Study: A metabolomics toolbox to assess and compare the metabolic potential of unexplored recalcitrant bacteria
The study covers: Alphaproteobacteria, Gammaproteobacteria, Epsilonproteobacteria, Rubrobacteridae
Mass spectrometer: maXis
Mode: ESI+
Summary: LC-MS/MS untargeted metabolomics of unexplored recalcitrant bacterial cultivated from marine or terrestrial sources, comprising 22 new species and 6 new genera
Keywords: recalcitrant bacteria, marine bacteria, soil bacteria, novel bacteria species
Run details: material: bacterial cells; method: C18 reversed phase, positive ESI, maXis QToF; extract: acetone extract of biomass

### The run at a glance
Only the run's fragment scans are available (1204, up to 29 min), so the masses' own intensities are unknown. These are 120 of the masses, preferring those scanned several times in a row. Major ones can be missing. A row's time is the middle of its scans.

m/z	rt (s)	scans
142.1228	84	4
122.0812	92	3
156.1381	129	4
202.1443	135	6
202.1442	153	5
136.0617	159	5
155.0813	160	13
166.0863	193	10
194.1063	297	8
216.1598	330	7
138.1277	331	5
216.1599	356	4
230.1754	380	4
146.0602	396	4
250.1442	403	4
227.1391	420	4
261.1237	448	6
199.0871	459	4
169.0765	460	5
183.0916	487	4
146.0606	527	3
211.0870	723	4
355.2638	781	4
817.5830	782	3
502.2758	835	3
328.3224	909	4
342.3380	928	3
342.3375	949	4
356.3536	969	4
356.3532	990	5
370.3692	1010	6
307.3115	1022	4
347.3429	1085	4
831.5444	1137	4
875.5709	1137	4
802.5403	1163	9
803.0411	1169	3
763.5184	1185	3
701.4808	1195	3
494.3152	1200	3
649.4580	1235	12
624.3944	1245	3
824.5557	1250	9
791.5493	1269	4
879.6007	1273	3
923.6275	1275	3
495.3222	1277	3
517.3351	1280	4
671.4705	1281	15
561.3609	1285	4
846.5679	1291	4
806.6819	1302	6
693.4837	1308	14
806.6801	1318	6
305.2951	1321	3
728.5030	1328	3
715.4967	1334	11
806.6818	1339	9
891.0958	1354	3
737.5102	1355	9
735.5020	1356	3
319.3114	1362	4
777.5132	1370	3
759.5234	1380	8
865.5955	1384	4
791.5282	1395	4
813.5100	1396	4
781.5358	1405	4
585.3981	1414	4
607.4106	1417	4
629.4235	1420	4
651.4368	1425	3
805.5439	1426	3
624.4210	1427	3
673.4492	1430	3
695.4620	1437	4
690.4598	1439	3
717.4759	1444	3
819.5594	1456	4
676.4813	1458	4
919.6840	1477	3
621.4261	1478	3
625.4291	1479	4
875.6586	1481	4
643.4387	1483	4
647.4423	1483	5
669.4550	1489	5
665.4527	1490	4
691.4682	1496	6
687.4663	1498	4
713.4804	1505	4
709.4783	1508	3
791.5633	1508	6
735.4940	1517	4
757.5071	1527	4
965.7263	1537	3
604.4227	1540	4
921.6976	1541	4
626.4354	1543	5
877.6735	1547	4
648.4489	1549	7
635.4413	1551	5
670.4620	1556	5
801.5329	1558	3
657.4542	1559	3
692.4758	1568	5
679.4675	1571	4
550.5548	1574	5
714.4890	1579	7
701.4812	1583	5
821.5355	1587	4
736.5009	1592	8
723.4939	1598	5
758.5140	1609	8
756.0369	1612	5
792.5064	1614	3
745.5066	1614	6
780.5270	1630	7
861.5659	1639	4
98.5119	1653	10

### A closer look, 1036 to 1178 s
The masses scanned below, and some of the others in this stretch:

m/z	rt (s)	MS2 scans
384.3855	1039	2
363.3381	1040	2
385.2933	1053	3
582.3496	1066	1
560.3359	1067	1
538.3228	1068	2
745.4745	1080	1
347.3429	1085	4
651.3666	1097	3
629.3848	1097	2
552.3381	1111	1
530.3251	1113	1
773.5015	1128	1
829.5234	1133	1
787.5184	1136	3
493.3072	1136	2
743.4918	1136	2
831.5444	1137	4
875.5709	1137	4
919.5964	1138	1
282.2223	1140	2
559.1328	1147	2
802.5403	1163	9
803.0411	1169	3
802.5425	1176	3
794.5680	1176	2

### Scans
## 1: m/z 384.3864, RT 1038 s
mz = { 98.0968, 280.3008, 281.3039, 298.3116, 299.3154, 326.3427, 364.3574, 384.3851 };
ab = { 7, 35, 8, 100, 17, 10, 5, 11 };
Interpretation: Best ion formula, uncertain: C24H50NO2+.
Fragment ions:
- 98.0968 C6H12N+
- 280.3008 C19H38N+
- 298.3116 C19H40NO+
- 326.3427 C21H44NO+
- 384.3851 precursor

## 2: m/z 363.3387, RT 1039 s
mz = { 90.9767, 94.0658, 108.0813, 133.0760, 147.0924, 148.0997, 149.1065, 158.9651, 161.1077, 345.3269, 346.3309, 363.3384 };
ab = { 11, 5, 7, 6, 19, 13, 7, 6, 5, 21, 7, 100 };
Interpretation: Ranked ion formulas (unconfirmed): C23H43N2O+ 0.88. If right, neutral C23H42N2O, [M+H]+. If C23H43N2O+: fragment formulas: 345.3269 C23H41N2+, 161.1077 C10H13N2+, 149.1065 C9H13N2+, 147.0924 C9H11N2+, 133.0760 C8H9N2+, 108.0813 C7H10N+, 94.0658 C6H8N+. Precursor loses H2O to 345.3269.

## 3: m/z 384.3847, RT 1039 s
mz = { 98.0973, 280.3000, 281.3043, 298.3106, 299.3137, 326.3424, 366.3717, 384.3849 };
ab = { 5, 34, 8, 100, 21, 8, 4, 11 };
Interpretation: Best ion formula, uncertain: C24H50NO2+.
Fragment ions:
- 98.0973 C6H12N+
- 280.3000 C19H38N+
- 298.3106 C19H40NO+
- 326.3424 C21H44NO+
- 366.3717 C24H48NO+
- 384.3849 precursor

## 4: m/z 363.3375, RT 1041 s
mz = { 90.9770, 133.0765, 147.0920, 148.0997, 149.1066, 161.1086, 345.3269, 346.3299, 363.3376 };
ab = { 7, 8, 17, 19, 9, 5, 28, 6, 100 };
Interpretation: Ion C23H43N2O+; neutral C23H42N2O, RDBE 4; structure open.
Fragment ions:
- 133.0765 C8H9N2+
- 147.0920 C9H11N2+
- 148.0997 C9H12N2+•
- 149.1066 C9H13N2+
- 345.3269 C23H41N2+
- 363.3376 precursor

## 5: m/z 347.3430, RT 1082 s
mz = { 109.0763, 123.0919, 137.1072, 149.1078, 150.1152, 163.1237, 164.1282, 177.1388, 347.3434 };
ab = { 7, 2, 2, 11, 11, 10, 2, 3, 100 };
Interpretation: Best ion formula, uncertain: C23H43N2+.
Fragment ions:
- 109.0763 C6H9N2+
- 123.0919 C7H11N2+
- 137.1072 C8H13N2+
- 149.1078 C9H13N2+
- 150.1152 C9H14N2+•
- 163.1237 C10H15N2+
- 177.1388 C11H17N2+
- 347.3434 precursor

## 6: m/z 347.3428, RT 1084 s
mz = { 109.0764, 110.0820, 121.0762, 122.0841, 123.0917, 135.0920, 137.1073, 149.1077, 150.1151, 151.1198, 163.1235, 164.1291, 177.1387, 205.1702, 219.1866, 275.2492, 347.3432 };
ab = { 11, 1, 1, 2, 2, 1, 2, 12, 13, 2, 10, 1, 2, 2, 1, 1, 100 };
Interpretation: Best ion formula, uncertain: C23H43N2+.
Fragment ions:
- 109.0764 C6H9N2+
- 121.0762 C7H9N2+
- 122.0841 C7H10N2+•
- 123.0917 C7H11N2+
- 135.0920 C8H11N2+
- 137.1073 C8H13N2+
- 149.1077 C9H13N2+
- 150.1151 C9H14N2+•
- 163.1235 C10H15N2+
- 177.1387 C11H17N2+
- 205.1702 C13H21N2+
- 219.1866 C14H23N2+
- 275.2492 C18H31N2+
- 347.3432 precursor

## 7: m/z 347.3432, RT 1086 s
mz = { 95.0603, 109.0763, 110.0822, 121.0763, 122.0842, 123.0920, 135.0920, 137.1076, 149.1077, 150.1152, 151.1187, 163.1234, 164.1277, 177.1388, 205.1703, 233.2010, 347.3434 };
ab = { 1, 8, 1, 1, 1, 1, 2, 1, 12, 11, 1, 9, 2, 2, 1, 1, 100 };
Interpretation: Best ion formula, uncertain: C23H43N2+.
Fragment ions:
- 95.0603 C5H7N2+
- 109.0763 C6H9N2+
- 121.0763 C7H9N2+
- 122.0842 C7H10N2+•
- 123.0920 C7H11N2+
- 135.0920 C8H11N2+
- 137.1076 C8H13N2+
- 149.1077 C9H13N2+
- 150.1152 C9H14N2+•
- 163.1234 C10H15N2+
- 177.1388 C11H17N2+
- 205.1703 C13H21N2+
- 233.2010 C15H25N2+
- 347.3434 precursor

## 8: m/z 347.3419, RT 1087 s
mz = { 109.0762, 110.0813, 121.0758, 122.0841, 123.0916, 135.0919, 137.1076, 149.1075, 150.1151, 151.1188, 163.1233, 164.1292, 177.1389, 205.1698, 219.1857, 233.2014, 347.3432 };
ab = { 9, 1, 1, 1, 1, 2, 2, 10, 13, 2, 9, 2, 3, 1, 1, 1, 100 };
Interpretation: Best ion formula, uncertain: C23H43N2+.
Fragment ions:
- 109.0762 C6H9N2+
- 121.0758 C7H9N2+
- 123.0916 C7H11N2+
- 135.0919 C8H11N2+
- 137.1076 C8H13N2+
- 149.1075 C9H13N2+
- 150.1151 C9H14N2+•
- 163.1233 C10H15N2+
- 177.1389 C11H17N2+
- 205.1698 C13H21N2+
- 219.1857 C14H23N2+
- 233.2014 C15H25N2+
- 347.3432 precursor

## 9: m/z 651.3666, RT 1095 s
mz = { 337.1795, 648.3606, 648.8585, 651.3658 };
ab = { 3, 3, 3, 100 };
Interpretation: Best ion formula, uncertain: C40H52NaO6+.

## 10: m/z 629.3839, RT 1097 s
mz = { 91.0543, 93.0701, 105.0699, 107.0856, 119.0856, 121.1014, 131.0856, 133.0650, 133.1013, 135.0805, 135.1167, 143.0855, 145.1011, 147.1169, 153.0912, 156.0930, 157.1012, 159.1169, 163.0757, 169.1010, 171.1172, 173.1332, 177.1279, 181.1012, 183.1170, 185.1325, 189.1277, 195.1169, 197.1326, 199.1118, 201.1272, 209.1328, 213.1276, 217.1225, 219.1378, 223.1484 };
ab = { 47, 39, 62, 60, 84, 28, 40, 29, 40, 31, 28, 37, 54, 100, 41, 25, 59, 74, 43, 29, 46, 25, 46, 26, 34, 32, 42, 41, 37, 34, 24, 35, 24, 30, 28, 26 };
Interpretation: Composition C40H53O6+; not identified further. Class: Prenol lipids.
Fragment ions:
- 91.0543 C7H7+
- 93.0701 C7H9+
- 105.0699 C8H9+
- 107.0856 C8H11+
- 119.0856 C9H11+
- 121.1014 C9H13+
- 131.0856 C10H11+
- 133.0650 C9H9O+
- 133.1013 C10H13+
- 135.0805 C9H11O+
- 135.1167 C10H15+
- 143.0855 C11H11+
- 145.1011 C11H13+
- 147.1169 C11H15+
- 153.0912 C9H13O2+
- 156.0930 C12H12+•
- 157.1012 C12H13+
- 159.1169 C12H15+
- 163.0757 C10H11O2+
- 169.1010 C13H13+
- 171.1172 C13H15+
- 173.1332 C13H17+
- 177.1279 C12H17O+
- 181.1012 C14H13+
- 183.1170 C14H15+
- 185.1325 C14H17+
- 189.1277 C13H17O+
- 195.1169 C15H15+
- 197.1326 C15H17+
- 199.1118 C14H15O+
- 201.1272 C14H17O+
- 209.1328 C16H17+
- 213.1276 C15H17O+
- 217.1225 C14H17O2+
- 219.1378 C14H19O2+
- 223.1484 C17H19+

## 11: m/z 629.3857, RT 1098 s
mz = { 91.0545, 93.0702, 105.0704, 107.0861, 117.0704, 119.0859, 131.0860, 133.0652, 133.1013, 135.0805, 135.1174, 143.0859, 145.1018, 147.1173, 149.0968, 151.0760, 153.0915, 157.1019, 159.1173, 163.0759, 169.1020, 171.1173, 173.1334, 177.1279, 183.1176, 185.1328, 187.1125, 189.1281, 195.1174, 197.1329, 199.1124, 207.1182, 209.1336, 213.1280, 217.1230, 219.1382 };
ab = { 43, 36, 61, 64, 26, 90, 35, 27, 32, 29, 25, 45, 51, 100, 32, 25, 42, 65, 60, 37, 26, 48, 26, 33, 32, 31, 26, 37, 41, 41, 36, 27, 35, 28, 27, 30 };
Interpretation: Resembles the [M+H]+ spectrum of Astaxanthin (CC(C=CC=C(C)C=CC1C(C)C(=O)C(=O)CC1(C)C)=CC=CC=C(C)C=CC=C(C)C=CC1C(C)C(=O)C(=O)CC1(C)C, m/z 597.3938); the precursor differs by +O2. Ion C40H53O6+, neutral C40H52O6. Treat the relationship as a lead only.
Fragment ions:
- 93.0702 C7H9+
- 105.0704 C8H9+
- 107.0861 C8H11+
- 119.0859 C9H11+
- 131.0860 C10H11+
- 133.0652 C9H9O+
- 133.1013 C10H13+
- 135.0805 C9H11O+
- 135.1174 C10H15+
- 143.0859 C11H11+
- 145.1018 C11H13+
- 147.1173 C11H15+
- 151.0760 C9H11O2+
- 153.0915 C9H13O2+
- 157.1019 C12H13+
- 159.1173 C12H15+
- 163.0759 C10H11O2+
- 169.1020 C13H13+
- 171.1173 C13H15+
- 173.1334 C13H17+
- 183.1176 C14H15+
- 185.1328 C14H17+
- 189.1281 C13H17O+
- 195.1174 C15H15+
- 197.1329 C15H17+
- 207.1182 C16H15+
- 209.1336 C16H17+
- 217.1230 C14H17O2+
- 219.1382 C14H19O2+

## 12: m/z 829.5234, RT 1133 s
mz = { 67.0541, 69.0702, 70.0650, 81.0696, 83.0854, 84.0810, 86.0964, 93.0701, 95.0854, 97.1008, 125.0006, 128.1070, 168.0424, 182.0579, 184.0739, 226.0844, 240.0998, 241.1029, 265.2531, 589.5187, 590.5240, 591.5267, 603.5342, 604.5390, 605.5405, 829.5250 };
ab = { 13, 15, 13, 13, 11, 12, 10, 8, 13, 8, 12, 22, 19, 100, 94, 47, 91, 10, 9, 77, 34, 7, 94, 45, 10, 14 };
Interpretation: Fragments with one fitting formula: 97.1008 C7H13+, 95.0854 C7H11+, 93.0701 C7H9+, 86.0964 C5H12N+, 84.0810 C5H10N+, 83.0854 C6H11+, 81.0696 C6H9+, 70.0650 C4H8N+, 69.0702 C5H9+, 67.0541 C5H7+.

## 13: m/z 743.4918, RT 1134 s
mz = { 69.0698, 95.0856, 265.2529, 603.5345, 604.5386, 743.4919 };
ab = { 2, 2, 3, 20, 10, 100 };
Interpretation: Fragments with one fitting formula: 95.0856 C7H11+, 69.0698 C5H9+.

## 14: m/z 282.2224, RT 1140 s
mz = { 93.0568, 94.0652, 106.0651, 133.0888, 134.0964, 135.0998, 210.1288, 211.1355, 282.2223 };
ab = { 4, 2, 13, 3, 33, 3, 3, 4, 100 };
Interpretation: [M+H]+ of C20H27N; best candidate, uncertain: N-phenyl-4-(2,4,4-trimethylpentan-2-yl)aniline, CC(C)(C)CC(C)(C)c1ccc(Nc2ccccc2)cc1.
Fragment ions:
- 93.0568 C6H7N+•
- 94.0652 C6H8N+
- 106.0651 C7H8N+
- 134.0964 C9H12N+
- 210.1288 C15H16N+
- 211.1355 C15H17N+•
- 282.2223 precursor
Structure candidates for C20H27N [M+H]+, most likely first:
- N-phenyl-4-(2,4,4-trimethylpentan-2-yl)aniline, CC(C)(C)CC(C)(C)c1ccc(Nc2ccccc2)cc1 (56%)
- DBDPA, CC(C)(C)c1ccc(Nc2ccc(C(C)(C)C)cc2)cc1 (10%)
- 4-(2-methylheptan-2-yl)-N-phenylaniline, CCCCCC(C)(C)c1ccc(Nc2ccccc2)cc1 (6%)
- not listed (28%)

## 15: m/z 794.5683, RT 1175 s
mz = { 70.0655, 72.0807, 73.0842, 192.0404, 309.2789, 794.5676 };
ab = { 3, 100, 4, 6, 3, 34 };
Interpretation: Likely CCCCCCCCC=CCCCCCCCC(=O)OCC(COP(=O)(O)OCCN(C)C)OC(=O)CCCCCCCC=CCCCCCCCC or a close isomer (C43H82NO8P, [M+Na]+). Class: Glycerophospholipids.
Fragment ions:
- 72.0807 C4H10N+
- 192.0404 C4H12NNaO4P+
- 794.5676 precursor
Structure candidates for C43H82NO8P [M+Na]+, most likely first:
- CCCCCCCCC=CCCCCCCCC(=O)OCC(COP(=O)(O)OCCN(C)C)OC(=O)CCCCCCCC=CCCCCCCCC (31%)
- PE-NMe2(22:1(13Z)/14:1(9Z)), CCCCC=CCCCCCCCC(=O)OC(COC(=O)CCCCCCCCCCCC=CCCCCCCCC)COP(=O)(O)OCCN(C)C (6%)
- PE-NMe2(16:1(9Z)/20:1(11Z)), CCCCCCC=CCCCCCCCC(=O)OCC(COP(=O)(O)OCCN(C)C)OC(=O)CCCCCCCCCC=CCCCCCCCC (6%)
- PE-NMe2(20:1(11Z)/16:1(9Z)), CCCCCCC=CCCCCCCCC(=O)OC(COC(=O)CCCCCCCCCC=CCCCCCCCC)COP(=O)(O)OCCN(C)C (5%)
- PE-NMe2(14:1(9Z)/22:1(13Z)), CCCCC=CCCCCCCCC(=O)OCC(COP(=O)(O)OCCN(C)C)OC(=O)CCCCCCCCCCCC=CCCCCCCCC (5%)
- not listed (47%)

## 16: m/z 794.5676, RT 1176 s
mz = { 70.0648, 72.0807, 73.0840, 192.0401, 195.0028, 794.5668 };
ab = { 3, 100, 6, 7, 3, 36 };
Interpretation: Likely CCCCCCCCC=CCCCCCCCC(=O)OCC(COP(=O)(O)OCCN(C)C)OC(=O)CCCCCCCC=CCCCCCCCC or a close isomer (C43H82NO8P, [M+Na]+).
Fragment ions:
- 72.0807 C4H10N+
- 192.0401 C4H12NNaO4P+
- 794.5668 precursor
Structure candidates for C43H82NO8P [M+Na]+, most likely first:
- CCCCCCCCC=CCCCCCCCC(=O)OCC(COP(=O)(O)OCCN(C)C)OC(=O)CCCCCCCC=CCCCCCCCC (31%)
- PE-NMe2(22:1(13Z)/14:1(9Z)), CCCCC=CCCCCCCCC(=O)OC(COC(=O)CCCCCCCCCCCC=CCCCCCCCC)COP(=O)(O)OCCN(C)C (6%)
- PE-NMe2(16:1(9Z)/20:1(11Z)), CCCCCCC=CCCCCCCCC(=O)OCC(COP(=O)(O)OCCN(C)C)OC(=O)CCCCCCCCCC=CCCCCCCCC (6%)
- PE-NMe2(20:1(11Z)/16:1(9Z)), CCCCCCC=CCCCCCCCC(=O)OC(COC(=O)CCCCCCCCCC=CCCCCCCCC)COP(=O)(O)OCCN(C)C (5%)
- PE-NMe2(14:1(9Z)/22:1(13Z)), CCCCC=CCCCCCCCC(=O)OCC(COP(=O)(O)OCCN(C)C)OC(=O)CCCCCCCCCCCC=CCCCCCCCC (5%)
- not listed (47%)

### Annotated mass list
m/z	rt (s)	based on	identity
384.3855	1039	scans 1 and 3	tentatively C24H50NO2+
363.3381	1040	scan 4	C23H43N2O+
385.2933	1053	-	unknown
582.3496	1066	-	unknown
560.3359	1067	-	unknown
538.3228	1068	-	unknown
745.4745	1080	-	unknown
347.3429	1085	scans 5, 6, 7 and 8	tentatively C23H43N2+
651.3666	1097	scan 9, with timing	probably [M+Na]+ of the molecule that gives 629.3848 (C40H52O6)
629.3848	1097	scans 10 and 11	probably C40H52O6 [M+H]+
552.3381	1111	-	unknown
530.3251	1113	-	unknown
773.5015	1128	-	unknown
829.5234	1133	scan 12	unknown
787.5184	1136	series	probably a PEG-type polymer or detergent, in a series 44.026 Da apart in neutral mass
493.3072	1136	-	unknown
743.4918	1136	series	probably a PEG-type polymer or detergent, in a series 44.026 Da apart in neutral mass
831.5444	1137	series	probably a PEG-type polymer or detergent, in a series 44.026 Da apart in neutral mass
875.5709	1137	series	probably a PEG-type polymer or detergent, in a series 44.026 Da apart in neutral mass
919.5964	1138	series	probably a PEG-type polymer or detergent, in a series 44.026 Da apart in neutral mass
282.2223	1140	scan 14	tentatively N-phenyl-4-(2,4,4-trimethylpentan-2-yl)aniline, C20H27N [M+H]+, usually a lab contaminant
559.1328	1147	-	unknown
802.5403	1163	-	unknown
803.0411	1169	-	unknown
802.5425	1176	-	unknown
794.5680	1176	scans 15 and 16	likely CCCCCCCCC=CCCCCCCCC(=O)OCC(COP(=O)(O)OCCN(C)C)OC(=O)CCCCCCCC=CCCCCCCCC or an isomer, C43H82NO8P [M+Na]+

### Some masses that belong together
- At 1097 s, 2 masses probably come from one molecule, C40H52O6: 629.3848 [M+H]+ and 651.3666 [M+Na]+.